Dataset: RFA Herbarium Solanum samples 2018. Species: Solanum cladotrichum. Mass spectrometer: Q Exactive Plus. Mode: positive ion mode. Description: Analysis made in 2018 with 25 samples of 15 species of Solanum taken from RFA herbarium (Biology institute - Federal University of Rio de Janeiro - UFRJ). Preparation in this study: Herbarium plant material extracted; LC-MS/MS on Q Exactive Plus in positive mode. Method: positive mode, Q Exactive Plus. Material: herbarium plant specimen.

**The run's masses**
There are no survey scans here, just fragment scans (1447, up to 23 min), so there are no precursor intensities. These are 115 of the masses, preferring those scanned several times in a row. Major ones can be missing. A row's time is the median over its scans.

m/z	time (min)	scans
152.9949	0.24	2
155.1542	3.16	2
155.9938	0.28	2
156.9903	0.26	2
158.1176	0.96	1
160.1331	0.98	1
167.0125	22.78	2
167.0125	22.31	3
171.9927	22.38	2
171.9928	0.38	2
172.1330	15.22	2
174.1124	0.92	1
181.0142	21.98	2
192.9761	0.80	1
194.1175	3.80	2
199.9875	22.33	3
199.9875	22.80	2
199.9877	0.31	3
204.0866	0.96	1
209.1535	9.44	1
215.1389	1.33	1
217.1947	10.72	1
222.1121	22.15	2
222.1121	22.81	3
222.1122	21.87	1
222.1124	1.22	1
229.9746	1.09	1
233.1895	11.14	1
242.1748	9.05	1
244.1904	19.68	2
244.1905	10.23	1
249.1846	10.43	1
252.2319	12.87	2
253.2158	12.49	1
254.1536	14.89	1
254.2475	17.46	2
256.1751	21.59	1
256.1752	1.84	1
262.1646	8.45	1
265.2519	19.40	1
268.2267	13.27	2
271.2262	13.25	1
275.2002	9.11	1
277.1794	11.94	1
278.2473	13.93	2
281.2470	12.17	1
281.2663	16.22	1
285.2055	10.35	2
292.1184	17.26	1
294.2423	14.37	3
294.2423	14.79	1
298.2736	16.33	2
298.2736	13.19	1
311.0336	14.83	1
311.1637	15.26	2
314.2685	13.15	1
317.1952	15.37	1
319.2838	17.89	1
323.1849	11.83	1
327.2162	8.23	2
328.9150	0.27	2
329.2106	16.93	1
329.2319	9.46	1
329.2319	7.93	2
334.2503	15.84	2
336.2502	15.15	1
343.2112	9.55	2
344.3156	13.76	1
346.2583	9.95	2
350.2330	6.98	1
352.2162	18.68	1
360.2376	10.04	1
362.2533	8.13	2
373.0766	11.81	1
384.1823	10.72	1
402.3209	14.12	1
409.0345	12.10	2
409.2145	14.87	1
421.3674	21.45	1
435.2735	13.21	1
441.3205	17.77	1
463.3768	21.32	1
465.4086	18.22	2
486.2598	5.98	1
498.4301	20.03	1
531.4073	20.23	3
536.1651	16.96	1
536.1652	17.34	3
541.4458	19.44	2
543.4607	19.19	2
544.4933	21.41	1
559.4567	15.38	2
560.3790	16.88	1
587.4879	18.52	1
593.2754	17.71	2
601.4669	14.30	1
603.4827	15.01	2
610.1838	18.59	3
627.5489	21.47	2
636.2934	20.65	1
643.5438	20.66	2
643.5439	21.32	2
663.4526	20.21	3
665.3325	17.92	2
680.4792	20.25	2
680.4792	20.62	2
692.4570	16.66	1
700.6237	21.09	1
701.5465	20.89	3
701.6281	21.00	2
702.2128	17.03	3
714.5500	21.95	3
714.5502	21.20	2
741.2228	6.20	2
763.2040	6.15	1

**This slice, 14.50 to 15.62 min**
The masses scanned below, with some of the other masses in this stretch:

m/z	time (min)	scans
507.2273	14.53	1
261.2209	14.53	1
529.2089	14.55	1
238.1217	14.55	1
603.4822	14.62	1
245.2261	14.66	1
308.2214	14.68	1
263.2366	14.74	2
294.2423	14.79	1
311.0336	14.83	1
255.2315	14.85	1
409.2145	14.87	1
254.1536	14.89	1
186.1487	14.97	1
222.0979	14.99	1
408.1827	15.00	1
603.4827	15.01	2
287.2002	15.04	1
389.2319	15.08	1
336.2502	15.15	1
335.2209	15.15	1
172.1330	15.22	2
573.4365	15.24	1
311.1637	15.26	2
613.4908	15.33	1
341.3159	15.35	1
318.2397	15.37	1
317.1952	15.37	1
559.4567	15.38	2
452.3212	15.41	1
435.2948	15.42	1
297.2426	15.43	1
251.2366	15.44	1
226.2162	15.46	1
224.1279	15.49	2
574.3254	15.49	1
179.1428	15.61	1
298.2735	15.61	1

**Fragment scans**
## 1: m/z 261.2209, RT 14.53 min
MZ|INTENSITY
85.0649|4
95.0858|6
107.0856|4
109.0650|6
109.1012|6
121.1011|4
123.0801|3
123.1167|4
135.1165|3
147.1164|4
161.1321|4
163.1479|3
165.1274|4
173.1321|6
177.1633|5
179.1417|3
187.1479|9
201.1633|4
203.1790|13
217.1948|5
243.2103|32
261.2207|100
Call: Composition C18H29O+; not identified further. Confidence 1.00.
Annotated peaks:
- m/z 85.0649 C5H9O+
- m/z 95.0858 C7H11+
- m/z 107.0856 C8H11+
- m/z 109.0650 C7H9O+
- m/z 109.1012 C8H13+
- m/z 121.1011 C9H13+
- m/z 123.0801 C8H11O+
- m/z 123.1167 C9H15+
- m/z 135.1165 C10H15+
- m/z 147.1164 C11H15+
- m/z 161.1321 C12H17+
- m/z 163.1479 C12H19+ (C6H10O lost)
- m/z 165.1274 C11H17O+ (C7H12 lost)
- m/z 173.1321 C13H17+ (C5H12O lost)
- m/z 177.1633 C13H21+ (C5H8O lost)
- m/z 187.1479 C14H19+ (C4H10O lost)
- m/z 201.1633 C15H21+ (C3H8O lost)
- m/z 203.1790 C15H23+ (C3H6O lost)
- m/z 217.1948 C16H25+ (C2H4O lost)
- m/z 243.2103 C18H27+ (H2O lost)
- m/z 261.2207 C18H29O+ precursor

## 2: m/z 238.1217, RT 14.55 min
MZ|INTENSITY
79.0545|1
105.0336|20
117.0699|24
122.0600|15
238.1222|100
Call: Composition C16H16NO+; not identified further. Possibly formed in the source. Confidence 0.93.
Annotated peaks:
- m/z 79.0545 C6H7+
- m/z 105.0336 C7H5O+
- m/z 117.0699 C9H9+
- m/z 122.0600 C7H8NO+
- m/z 238.1222 C16H16NO+ precursor

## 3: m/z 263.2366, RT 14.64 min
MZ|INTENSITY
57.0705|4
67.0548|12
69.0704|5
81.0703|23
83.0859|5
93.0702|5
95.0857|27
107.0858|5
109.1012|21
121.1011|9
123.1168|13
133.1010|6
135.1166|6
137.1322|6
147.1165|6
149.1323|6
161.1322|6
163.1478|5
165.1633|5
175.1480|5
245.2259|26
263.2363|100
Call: Composition C18H31O+; not identified further. Confidence 1.00. Likely class: Fatty Acyls.
Annotated peaks:
- m/z 57.0705 C4H9+
- m/z 67.0548 C5H7+
- m/z 69.0704 C5H9+
- m/z 81.0703 C6H9+
- m/z 83.0859 C6H11+
- m/z 93.0702 C7H9+
- m/z 95.0857 C7H11+
- m/z 107.0858 C8H11+
- m/z 109.1012 C8H13+
- m/z 121.1011 C9H13+
- m/z 123.1168 C9H15+
- m/z 133.1010 C10H13+
- m/z 135.1166 C10H15+
- m/z 137.1322 C10H17+
- m/z 147.1165 C11H15+
- m/z 149.1323 C11H17+
- m/z 161.1322 C12H17+
- m/z 163.1478 C12H19+
- m/z 165.1633 C12H21+ (C6H10O lost)
- m/z 175.1480 C13H19+ (C5H12O lost)
- m/z 245.2259 C18H29+ (H2O lost)
- m/z 263.2363 C18H31O+ precursor

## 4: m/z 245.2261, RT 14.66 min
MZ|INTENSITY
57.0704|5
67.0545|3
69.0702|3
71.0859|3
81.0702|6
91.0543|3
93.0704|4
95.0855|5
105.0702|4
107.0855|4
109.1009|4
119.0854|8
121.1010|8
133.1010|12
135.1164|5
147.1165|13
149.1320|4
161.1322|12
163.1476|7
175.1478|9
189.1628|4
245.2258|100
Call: Composition C18H29+; not identified further. Confidence 1.00.
Annotated peaks:
- m/z 57.0704 C4H9+
- m/z 67.0545 C5H7+
- m/z 69.0702 C5H9+
- m/z 71.0859 C5H11+
- m/z 81.0702 C6H9+
- m/z 91.0543 C7H7+
- m/z 93.0704 C7H9+
- m/z 95.0855 C7H11+
- m/z 105.0702 C8H9+
- m/z 107.0855 C8H11+
- m/z 109.1009 C8H13+
- m/z 119.0854 C9H11+
- m/z 121.1010 C9H13+
- m/z 133.1010 C10H13+
- m/z 135.1164 C10H15+
- m/z 147.1165 C11H15+ (C7H14 lost)
- m/z 149.1320 C11H17+ (C7H12 lost)
- m/z 161.1322 C12H17+ (C6H12 lost)
- m/z 163.1476 C12H19+ (C6H10 lost)
- m/z 175.1478 C13H19+ (C5H10 lost)
- m/z 189.1628 C14H21+ (C4H8 lost)
- m/z 245.2258 C18H29+ precursor

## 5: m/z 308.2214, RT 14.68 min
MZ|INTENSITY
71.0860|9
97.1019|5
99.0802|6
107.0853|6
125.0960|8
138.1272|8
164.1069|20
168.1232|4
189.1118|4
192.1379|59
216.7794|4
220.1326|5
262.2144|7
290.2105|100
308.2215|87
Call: Likely formula C18H29NO3 ([M+H]+, ion C18H30NO3+). Confidence 0.96.
Candidates for C18H29NO3 [M+H]+, with the chance of each:
- CCCCCc1ccc(C(=O)CCCCCCCC(=O)O)[nH]1 (in silico), p=0.18
- something else, p=0.82
Annotated peaks:
- m/z 71.0860 C5H11+
- m/z 97.1019 C7H13+
- m/z 99.0802 C6H11O+
- m/z 107.0853 C8H11+
- m/z 125.0960 C8H13O+
- m/z 138.1272 C9H16N+
- m/z 164.1069 C10H14NO+
- m/z 192.1379 C12H18NO+
- m/z 220.1326 C13H18NO2+ (C5H12O lost)
- m/z 290.2105 C18H28NO2+ (H2O lost)
- m/z 308.2215 C18H30NO3+ precursor

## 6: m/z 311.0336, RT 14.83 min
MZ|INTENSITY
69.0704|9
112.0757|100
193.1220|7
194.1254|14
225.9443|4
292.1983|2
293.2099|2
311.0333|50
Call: Ranked ion formulas (unconfirmed): C14H13Cl2N2O2+, score 0.30. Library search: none.

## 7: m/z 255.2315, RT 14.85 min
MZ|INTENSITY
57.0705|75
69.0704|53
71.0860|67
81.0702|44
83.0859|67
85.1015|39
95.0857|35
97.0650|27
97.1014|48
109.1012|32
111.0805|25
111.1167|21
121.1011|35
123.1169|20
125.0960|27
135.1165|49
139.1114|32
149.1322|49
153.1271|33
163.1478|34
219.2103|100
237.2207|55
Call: Composition C16H31O2+; not identified further. Confidence 1.00.
Annotated peaks:
- m/z 57.0705 C4H9+
- m/z 69.0704 C5H9+
- m/z 71.0860 C5H11+
- m/z 81.0702 C6H9+
- m/z 83.0859 C6H11+
- m/z 85.1015 C6H13+
- m/z 95.0857 C7H11+
- m/z 97.0650 C6H9O+
- m/z 97.1014 C7H13+
- m/z 109.1012 C8H13+
- m/z 111.0805 C7H11O+
- m/z 111.1167 C8H15+
- m/z 121.1011 C9H13+
- m/z 123.1169 C9H15+
- m/z 125.0960 C8H13O+
- m/z 135.1165 C10H15+
- m/z 139.1114 C9H15O+
- m/z 153.1271 C10H17O+
- m/z 219.2103 C16H27+ (2 H2O lost)
- m/z 237.2207 C16H29O+ (H2O lost)

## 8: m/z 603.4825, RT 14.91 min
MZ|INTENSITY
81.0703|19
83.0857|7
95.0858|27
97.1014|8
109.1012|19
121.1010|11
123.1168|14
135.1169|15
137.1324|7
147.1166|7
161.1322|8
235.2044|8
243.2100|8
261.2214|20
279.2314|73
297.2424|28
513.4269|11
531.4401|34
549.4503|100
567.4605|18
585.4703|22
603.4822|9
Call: Likely formula C34H66O8 ([M+H]+, ion C34H67O8+). Confidence 0.93.
Annotated peaks:
- m/z 81.0703 C6H9+
- m/z 83.0857 C6H11+
- m/z 95.0858 C7H11+
- m/z 97.1014 C7H13+
- m/z 109.1012 C8H13+
- m/z 121.1010 C9H13+
- m/z 123.1168 C9H15+
- m/z 135.1169 C10H15+
- m/z 137.1324 C10H17+
- m/z 147.1166 C11H15+
- m/z 161.1322 C12H17+
- m/z 243.2100 C18H27+
- m/z 261.2214 C18H29O+
- m/z 279.2314 C18H31O2+
- m/z 297.2424 C18H33O3+
- m/z 531.4401 C34H59O4+
- m/z 549.4503 C34H61O5+ (3 H2O lost)
- m/z 567.4605 C34H63O6+ (2 H2O lost)
- m/z 603.4822 C34H67O8+ precursor

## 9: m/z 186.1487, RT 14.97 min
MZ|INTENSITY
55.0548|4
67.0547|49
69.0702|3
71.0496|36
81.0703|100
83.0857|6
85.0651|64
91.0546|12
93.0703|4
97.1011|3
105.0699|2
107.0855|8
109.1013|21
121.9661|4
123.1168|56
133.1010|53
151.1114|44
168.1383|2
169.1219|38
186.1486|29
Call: Composition C10H20NO2+; not identified further. Confidence 1.00.
Annotated peaks:
- m/z 55.0548 C4H7+
- m/z 67.0547 C5H7+
- m/z 71.0496 C4H7O+
- m/z 81.0703 C6H9+
- m/z 83.0857 C6H11+
- m/z 85.0651 C5H9O+
- m/z 91.0546 C7H7+
- m/z 107.0855 C8H11+
- m/z 109.1013 C8H13+ (C2H7NO2 lost)
- m/z 123.1168 C9H15+ (CH5NO2 lost)
- m/z 133.1010 C10H13+ (2 H2O + NH3 lost)
- m/z 151.1114 C10H15O+ (H2O + NH3 lost)
- m/z 169.1219 C10H17O2+ (NH3 lost)
- m/z 186.1486 C10H20NO2+ precursor

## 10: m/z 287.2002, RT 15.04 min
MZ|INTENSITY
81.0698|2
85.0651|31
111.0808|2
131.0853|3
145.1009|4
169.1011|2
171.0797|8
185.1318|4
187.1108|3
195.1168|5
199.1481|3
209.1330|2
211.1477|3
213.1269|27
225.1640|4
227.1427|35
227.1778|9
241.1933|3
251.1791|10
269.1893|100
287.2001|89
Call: Likely formula C19H26O2 ([M+H]+, ion C19H27O2+). Confidence 0.87.
Candidates for C19H26O2 [M+H]+, with the chance of each:
- 19-Nor-4-hydroxyabieta-8,11,13-trien-7-one, CC(C)c1ccc2c(c1)C(=O)CC1C(C)(O)CCCC21C, p=0.15
- something else, p=0.85
Annotated peaks:
- m/z 85.0651 C5H9O+
- m/z 145.1009 C11H13+
- m/z 171.0797 C12H11O+
- m/z 185.1318 C14H17+
- m/z 213.1269 C15H17O+ (C4H10O lost)
- m/z 227.1427 C16H19O+ (C3H8O lost)
- m/z 251.1791 C19H23+ (2 H2O lost)
- m/z 269.1893 C19H25O+ (H2O lost)
- m/z 287.2001 C19H27O2+ precursor

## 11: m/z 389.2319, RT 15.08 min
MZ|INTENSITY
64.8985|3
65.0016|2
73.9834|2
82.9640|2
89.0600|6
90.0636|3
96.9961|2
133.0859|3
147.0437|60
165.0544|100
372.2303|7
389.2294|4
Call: Ion formula probably C23H33O5+. Confidence 0.63.
Annotated peaks:
- m/z 147.0437 C9H7O2+
- m/z 165.0544 C9H9O3+
- m/z 389.2294 C23H33O5+ precursor

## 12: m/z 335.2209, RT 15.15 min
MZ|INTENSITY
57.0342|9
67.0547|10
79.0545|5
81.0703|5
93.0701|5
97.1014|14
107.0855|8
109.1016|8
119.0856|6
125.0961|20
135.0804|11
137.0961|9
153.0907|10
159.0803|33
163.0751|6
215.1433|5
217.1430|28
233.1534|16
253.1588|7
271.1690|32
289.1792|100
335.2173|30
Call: Composition C20H31O4+; not identified further. Confidence 0.99.
Annotated peaks:
- m/z 57.0342 C3H5O+
- m/z 67.0547 C5H7+
- m/z 79.0545 C6H7+
- m/z 81.0703 C6H9+
- m/z 93.0701 C7H9+
- m/z 97.1014 C7H13+
- m/z 107.0855 C8H11+
- m/z 109.1016 C8H13+
- m/z 119.0856 C9H11+
- m/z 125.0961 C8H13O+
- m/z 135.0804 C9H11O+
- m/z 137.0961 C9H13O+
- m/z 153.0907 C9H13O2+
- m/z 159.0803 C11H11O+
- m/z 163.0751 C10H11O2+
- m/z 215.1433 C15H19O+
- m/z 217.1430 C11H21O4+
- m/z 233.1534 C15H21O2+
- m/z 253.1588 C18H21O+
- m/z 271.1690 C18H23O2+
- m/z 289.1792 C18H25O3+ (C2H6O lost)

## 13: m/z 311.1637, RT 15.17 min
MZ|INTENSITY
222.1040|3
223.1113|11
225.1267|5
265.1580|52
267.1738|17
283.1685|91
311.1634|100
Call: Composition C20H23O3+; not identified further. Confidence 0.97.
Annotated peaks:
- m/z 223.1113 C16H15O+ (C4H8O2 lost)
- m/z 225.1267 C16H17O+ (C4H6O2 lost)
- m/z 265.1580 C19H21O+ (CH2O2 lost)
- m/z 267.1738 C19H23O+ (CO2 lost)
- m/z 283.1685 C19H23O2+ (CO lost)
- m/z 311.1634 C20H23O3+ precursor

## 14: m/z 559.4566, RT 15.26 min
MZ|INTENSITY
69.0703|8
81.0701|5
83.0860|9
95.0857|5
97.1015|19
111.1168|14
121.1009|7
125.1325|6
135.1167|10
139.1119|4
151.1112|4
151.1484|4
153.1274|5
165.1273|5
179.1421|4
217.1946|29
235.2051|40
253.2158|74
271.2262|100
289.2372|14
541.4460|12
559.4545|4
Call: Ion formula probably C32H63O7+. Another ion of the same compound would help confirm this. Confidence 0.76.
Annotated peaks:
- m/z 69.0703 C5H9+
- m/z 81.0701 C6H9+
- m/z 83.0860 C6H11+
- m/z 95.0857 C7H11+
- m/z 97.1015 C7H13+
- m/z 111.1168 C8H15+
- m/z 121.1009 C9H13+
- m/z 125.1325 C9H17+
- m/z 135.1167 C10H15+
- m/z 139.1119 C9H15O+
- m/z 151.1112 C10H15O+
- m/z 153.1274 C10H17O+
- m/z 165.1273 C11H17O+
- m/z 179.1421 C12H19O+
- m/z 217.1946 C16H25+
- m/z 235.2051 C16H27O+
- m/z 253.2158 C16H29O2+
- m/z 271.2262 C16H31O3+
- m/z 289.2372 C16H33O4+
- m/z 541.4460 C32H61O6+ (H2O lost)
- m/z 559.4545 C32H63O7+ precursor

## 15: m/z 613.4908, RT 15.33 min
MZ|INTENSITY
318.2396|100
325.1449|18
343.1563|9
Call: Ion formula probably C36H66N2NaO4+. Another ion of the same compound would help confirm this. Confidence 0.51.
Annotated peaks:
- m/z 318.2396 C18H33NNaO2+

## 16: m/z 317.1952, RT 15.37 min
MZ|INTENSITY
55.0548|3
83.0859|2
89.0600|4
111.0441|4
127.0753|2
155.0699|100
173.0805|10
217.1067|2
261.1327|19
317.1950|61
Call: Ion formula probably C16H29O6+. Confidence 0.81.
Candidates for C16H30O7 [M+H-H2O]+, with the chance of each:
- 6-[2-[2-(2-butoxyethoxy)ethoxy]ethoxy]-6-oxohexanoic acid, CCCCOCCOCCOCCOC(=O)CCCCC(=O)O, p=0.18
- CCCCOCCOCCOC(=O)CCCCC(=O)OCCO (in silico), p=0.06
- something else, p=0.76
Annotated peaks:
- m/z 89.0600 C4H9O2+
- m/z 111.0441 C6H7O2+
- m/z 155.0699 C8H11O3+
- m/z 173.0805 C8H13O4+
- m/z 261.1327 C12H21O6+ (C4H8 lost)
- m/z 317.1950 C16H29O6+ precursor

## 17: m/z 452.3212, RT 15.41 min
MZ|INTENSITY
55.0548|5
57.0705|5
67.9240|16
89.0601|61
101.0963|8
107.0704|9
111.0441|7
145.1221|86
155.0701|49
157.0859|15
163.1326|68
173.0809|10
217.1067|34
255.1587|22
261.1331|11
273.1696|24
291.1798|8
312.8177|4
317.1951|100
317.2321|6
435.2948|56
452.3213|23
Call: Composition C22H46NO8+; not identified further. Confidence 0.99.
Annotated peaks:
- m/z 55.0548 C4H7+
- m/z 57.0705 C4H9+
- m/z 89.0601 C4H9O2+
- m/z 101.0963 C6H13O+
- m/z 107.0704 C4H11O3+
- m/z 111.0441 C6H7O2+
- m/z 145.1221 C8H17O2+
- m/z 155.0701 C8H11O3+
- m/z 157.0859 C8H13O3+
- m/z 163.1326 C8H19O3+
- m/z 173.0809 C8H13O4+
- m/z 217.1067 C10H17O5+
- m/z 291.1798 C14H27O6+
- m/z 317.2321 C17H33O5+
- m/z 435.2948 C22H43O8+ (NH3 lost)
- m/z 452.3213 C22H46NO8+ precursor

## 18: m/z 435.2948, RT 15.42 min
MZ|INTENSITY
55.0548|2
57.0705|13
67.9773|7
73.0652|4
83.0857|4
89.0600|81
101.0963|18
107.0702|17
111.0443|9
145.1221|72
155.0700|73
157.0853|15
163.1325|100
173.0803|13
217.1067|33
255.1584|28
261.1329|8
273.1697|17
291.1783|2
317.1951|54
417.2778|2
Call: Putatively Bis[2-(2-butoxyethoxy)ethyl] hexandioate (C22H42O8, [M+H]+): CCCCOCCOCCOC(=O)CCCCC(=O)OCCOCCOCCCC.
Annotated peaks:
- m/z 55.0548 C4H7+
- m/z 57.0705 C4H9+ (*CCCC)
- m/z 73.0652 C4H9O+ (*OCCCC)
- m/z 89.0600 C4H9O2+
- m/z 101.0963 C6H13O+ (*CCOCCCC)
- m/z 107.0702 C4H11O3+
- m/z 111.0443 C6H7O2+
- m/z 145.1221 C8H17O2+ (*CCOCCOCCCC)
- m/z 155.0700 C8H11O3+
- m/z 157.0853 C8H13O3+
- m/z 163.1325 C8H19O3+ (*OCCOCCOCCCC)
- m/z 173.0803 C8H13O4+
- m/z 217.1067 C10H17O5+
- m/z 261.1329 C12H21O6+
- m/z 273.1697 C14H25O5+ (*C(=O)CCCCC(=O)OCCOCCOCCCC)
- m/z 317.1951 C16H29O6+ (*CCOC(=O)CCCCC(=O)OCCOCCOCCCC)

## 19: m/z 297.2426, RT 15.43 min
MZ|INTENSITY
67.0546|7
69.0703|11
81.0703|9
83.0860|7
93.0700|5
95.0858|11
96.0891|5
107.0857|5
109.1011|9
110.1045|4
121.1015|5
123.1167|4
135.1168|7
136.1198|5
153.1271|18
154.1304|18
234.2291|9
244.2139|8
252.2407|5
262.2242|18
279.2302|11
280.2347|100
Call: Composition C18H33O3+; not identified further. Some main peaks are unassigned, so the spectrum may be mixed.

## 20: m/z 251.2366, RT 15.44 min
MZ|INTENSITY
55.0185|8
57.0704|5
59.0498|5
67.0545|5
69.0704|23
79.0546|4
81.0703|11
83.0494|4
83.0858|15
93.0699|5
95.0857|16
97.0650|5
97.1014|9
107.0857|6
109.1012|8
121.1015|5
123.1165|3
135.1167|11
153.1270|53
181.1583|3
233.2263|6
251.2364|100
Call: Losses from the precursor: H2O to 233.2263. By mass alone: 153.1270 C10H17O+, 135.1167 C10H15+, 123.1165 C9H15+, 121.1015 C9H13+, 109.1012 C8H13+, 107.0857 C8H11+, 97.1014 C7H13+, 97.0650 C6H9O+, 95.0857 C7H11+, 93.0699 C7H9+, 83.0858 C6H11+, 83.0494 C5H7O+, 79.0546 C6H7+, 67.0545 C5H7+. Formula: undetermined. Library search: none.

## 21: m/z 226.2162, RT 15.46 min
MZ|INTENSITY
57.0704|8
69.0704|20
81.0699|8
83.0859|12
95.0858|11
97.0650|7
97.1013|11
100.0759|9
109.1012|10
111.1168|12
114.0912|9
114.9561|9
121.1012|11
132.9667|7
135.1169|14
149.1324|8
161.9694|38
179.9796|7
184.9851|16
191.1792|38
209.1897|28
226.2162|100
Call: Composition C14H28NO+; not identified further. Confidence 0.95.
Annotated peaks:
- m/z 57.0704 C4H9+
- m/z 69.0704 C5H9+
- m/z 81.0699 C6H9+
- m/z 83.0859 C6H11+
- m/z 95.0858 C7H11+
- m/z 97.0650 C6H9O+
- m/z 97.1013 C7H13+
- m/z 100.0759 C5H10NO+
- m/z 109.1012 C8H13+
- m/z 111.1168 C8H15+
- m/z 114.0912 C6H12NO+
- m/z 121.1012 C9H13+
- m/z 149.1324 C11H17+
- m/z 191.1792 C14H23+ (H2O + NH3 lost)
- m/z 209.1897 C14H25O+ (NH3 lost)
- m/z 226.2162 C14H28NO+ precursor

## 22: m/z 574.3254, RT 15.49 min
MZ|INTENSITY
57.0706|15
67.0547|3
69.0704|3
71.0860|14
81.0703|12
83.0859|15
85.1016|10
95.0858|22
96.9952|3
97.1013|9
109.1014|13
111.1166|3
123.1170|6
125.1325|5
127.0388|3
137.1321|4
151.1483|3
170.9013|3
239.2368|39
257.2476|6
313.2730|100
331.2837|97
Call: Tentatively the lipid SQMG 16:0 (C25H48O11S, [M+NH4]+). Confidence 0.58.
Annotated peaks:
- m/z 57.0706 C4H9+
- m/z 71.0860 C5H11+
- m/z 81.0703 C6H9+
- m/z 83.0859 C6H11+
- m/z 85.1016 C6H13+
- m/z 95.0858 C7H11+
- m/z 97.1013 C7H13+
- m/z 109.1014 C8H13+
- m/z 123.1170 C9H15+
- m/z 125.1325 C9H17+
- m/z 137.1321 C10H17+
- m/z 239.2368 C16H31O+
- m/z 257.2476 C16H33O2+
- m/z 313.2730 C19H37O3+
- m/z 331.2837 C19H39O4+

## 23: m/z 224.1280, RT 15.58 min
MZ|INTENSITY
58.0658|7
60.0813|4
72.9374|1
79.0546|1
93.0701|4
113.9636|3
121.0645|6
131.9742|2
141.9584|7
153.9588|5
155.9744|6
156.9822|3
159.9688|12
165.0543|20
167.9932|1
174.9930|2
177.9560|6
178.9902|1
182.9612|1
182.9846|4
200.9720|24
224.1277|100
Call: Ion formula probably C12H18NO3+.

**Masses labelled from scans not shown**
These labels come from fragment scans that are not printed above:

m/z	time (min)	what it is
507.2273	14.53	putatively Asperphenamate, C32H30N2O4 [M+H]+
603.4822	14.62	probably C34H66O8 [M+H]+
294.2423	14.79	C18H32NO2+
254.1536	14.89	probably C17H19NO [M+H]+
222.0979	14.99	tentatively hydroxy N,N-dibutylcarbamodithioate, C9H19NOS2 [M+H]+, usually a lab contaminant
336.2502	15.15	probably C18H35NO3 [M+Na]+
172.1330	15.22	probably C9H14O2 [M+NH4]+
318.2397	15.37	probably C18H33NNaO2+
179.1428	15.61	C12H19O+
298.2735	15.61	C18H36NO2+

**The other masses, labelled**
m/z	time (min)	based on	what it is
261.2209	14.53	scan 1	C18H29O+
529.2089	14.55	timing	probably [M+Na]+ of the molecule that gives 507.2273 (putatively Asperphenamate)
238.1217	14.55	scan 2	C16H16NO+
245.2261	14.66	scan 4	C18H29+
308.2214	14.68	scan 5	probably C18H29NO3 [M+H]+
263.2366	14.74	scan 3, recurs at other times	C18H31O+ (perhaps background, or a peak's tail)
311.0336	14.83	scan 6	unknown
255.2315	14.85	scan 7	C16H31O2+
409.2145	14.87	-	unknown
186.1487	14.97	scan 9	C10H20NO2+
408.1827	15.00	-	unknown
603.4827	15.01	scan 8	probably C34H66O8 [M+H]+
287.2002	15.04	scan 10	probably C19H26O2 [M+H]+
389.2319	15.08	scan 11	tentatively C23H33O5+
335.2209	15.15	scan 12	C20H31O4+
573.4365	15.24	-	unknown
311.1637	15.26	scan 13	C20H23O3+
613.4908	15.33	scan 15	tentatively C36H66N2NaO4+
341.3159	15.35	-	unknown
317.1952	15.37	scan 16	tentatively C16H29O6+
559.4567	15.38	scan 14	tentatively C32H63O7+
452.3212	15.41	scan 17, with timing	probably [M+NH4]+ of the molecule that gives 435.2948 (putatively Bis[2-(2-butoxyethoxy)ethyl] hexandioate), usually a lab contaminant
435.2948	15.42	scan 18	putatively Bis[2-(2-butoxyethoxy)ethyl] hexandioate, C22H42O8 [M+H]+, usually a lab contaminant
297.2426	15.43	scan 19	probably C18H33O3+ (the spectrum may be mixed)
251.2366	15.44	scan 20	unknown
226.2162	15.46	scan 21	C14H28NO+
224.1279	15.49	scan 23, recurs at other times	tentatively C12H18NO3+ (perhaps background, or a peak's tail)
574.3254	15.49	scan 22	tentatively SQMG 16:0, C25H48O11S [M+NH4]+

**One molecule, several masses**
- At 14.53 min, 2 masses probably come from one molecule, putatively Asperphenamate (C32H30N2O4): 507.2273 [M+H]+ and 529.2089 [M+Na]+.
- At 15.42 min, 2 masses probably come from one molecule, putatively Bis[2-(2-butoxyethoxy)ethyl] hexandioate (C22H42O8), usually a lab contaminant: 435.2948 [M+H]+ and 452.3212 [M+NH4]+.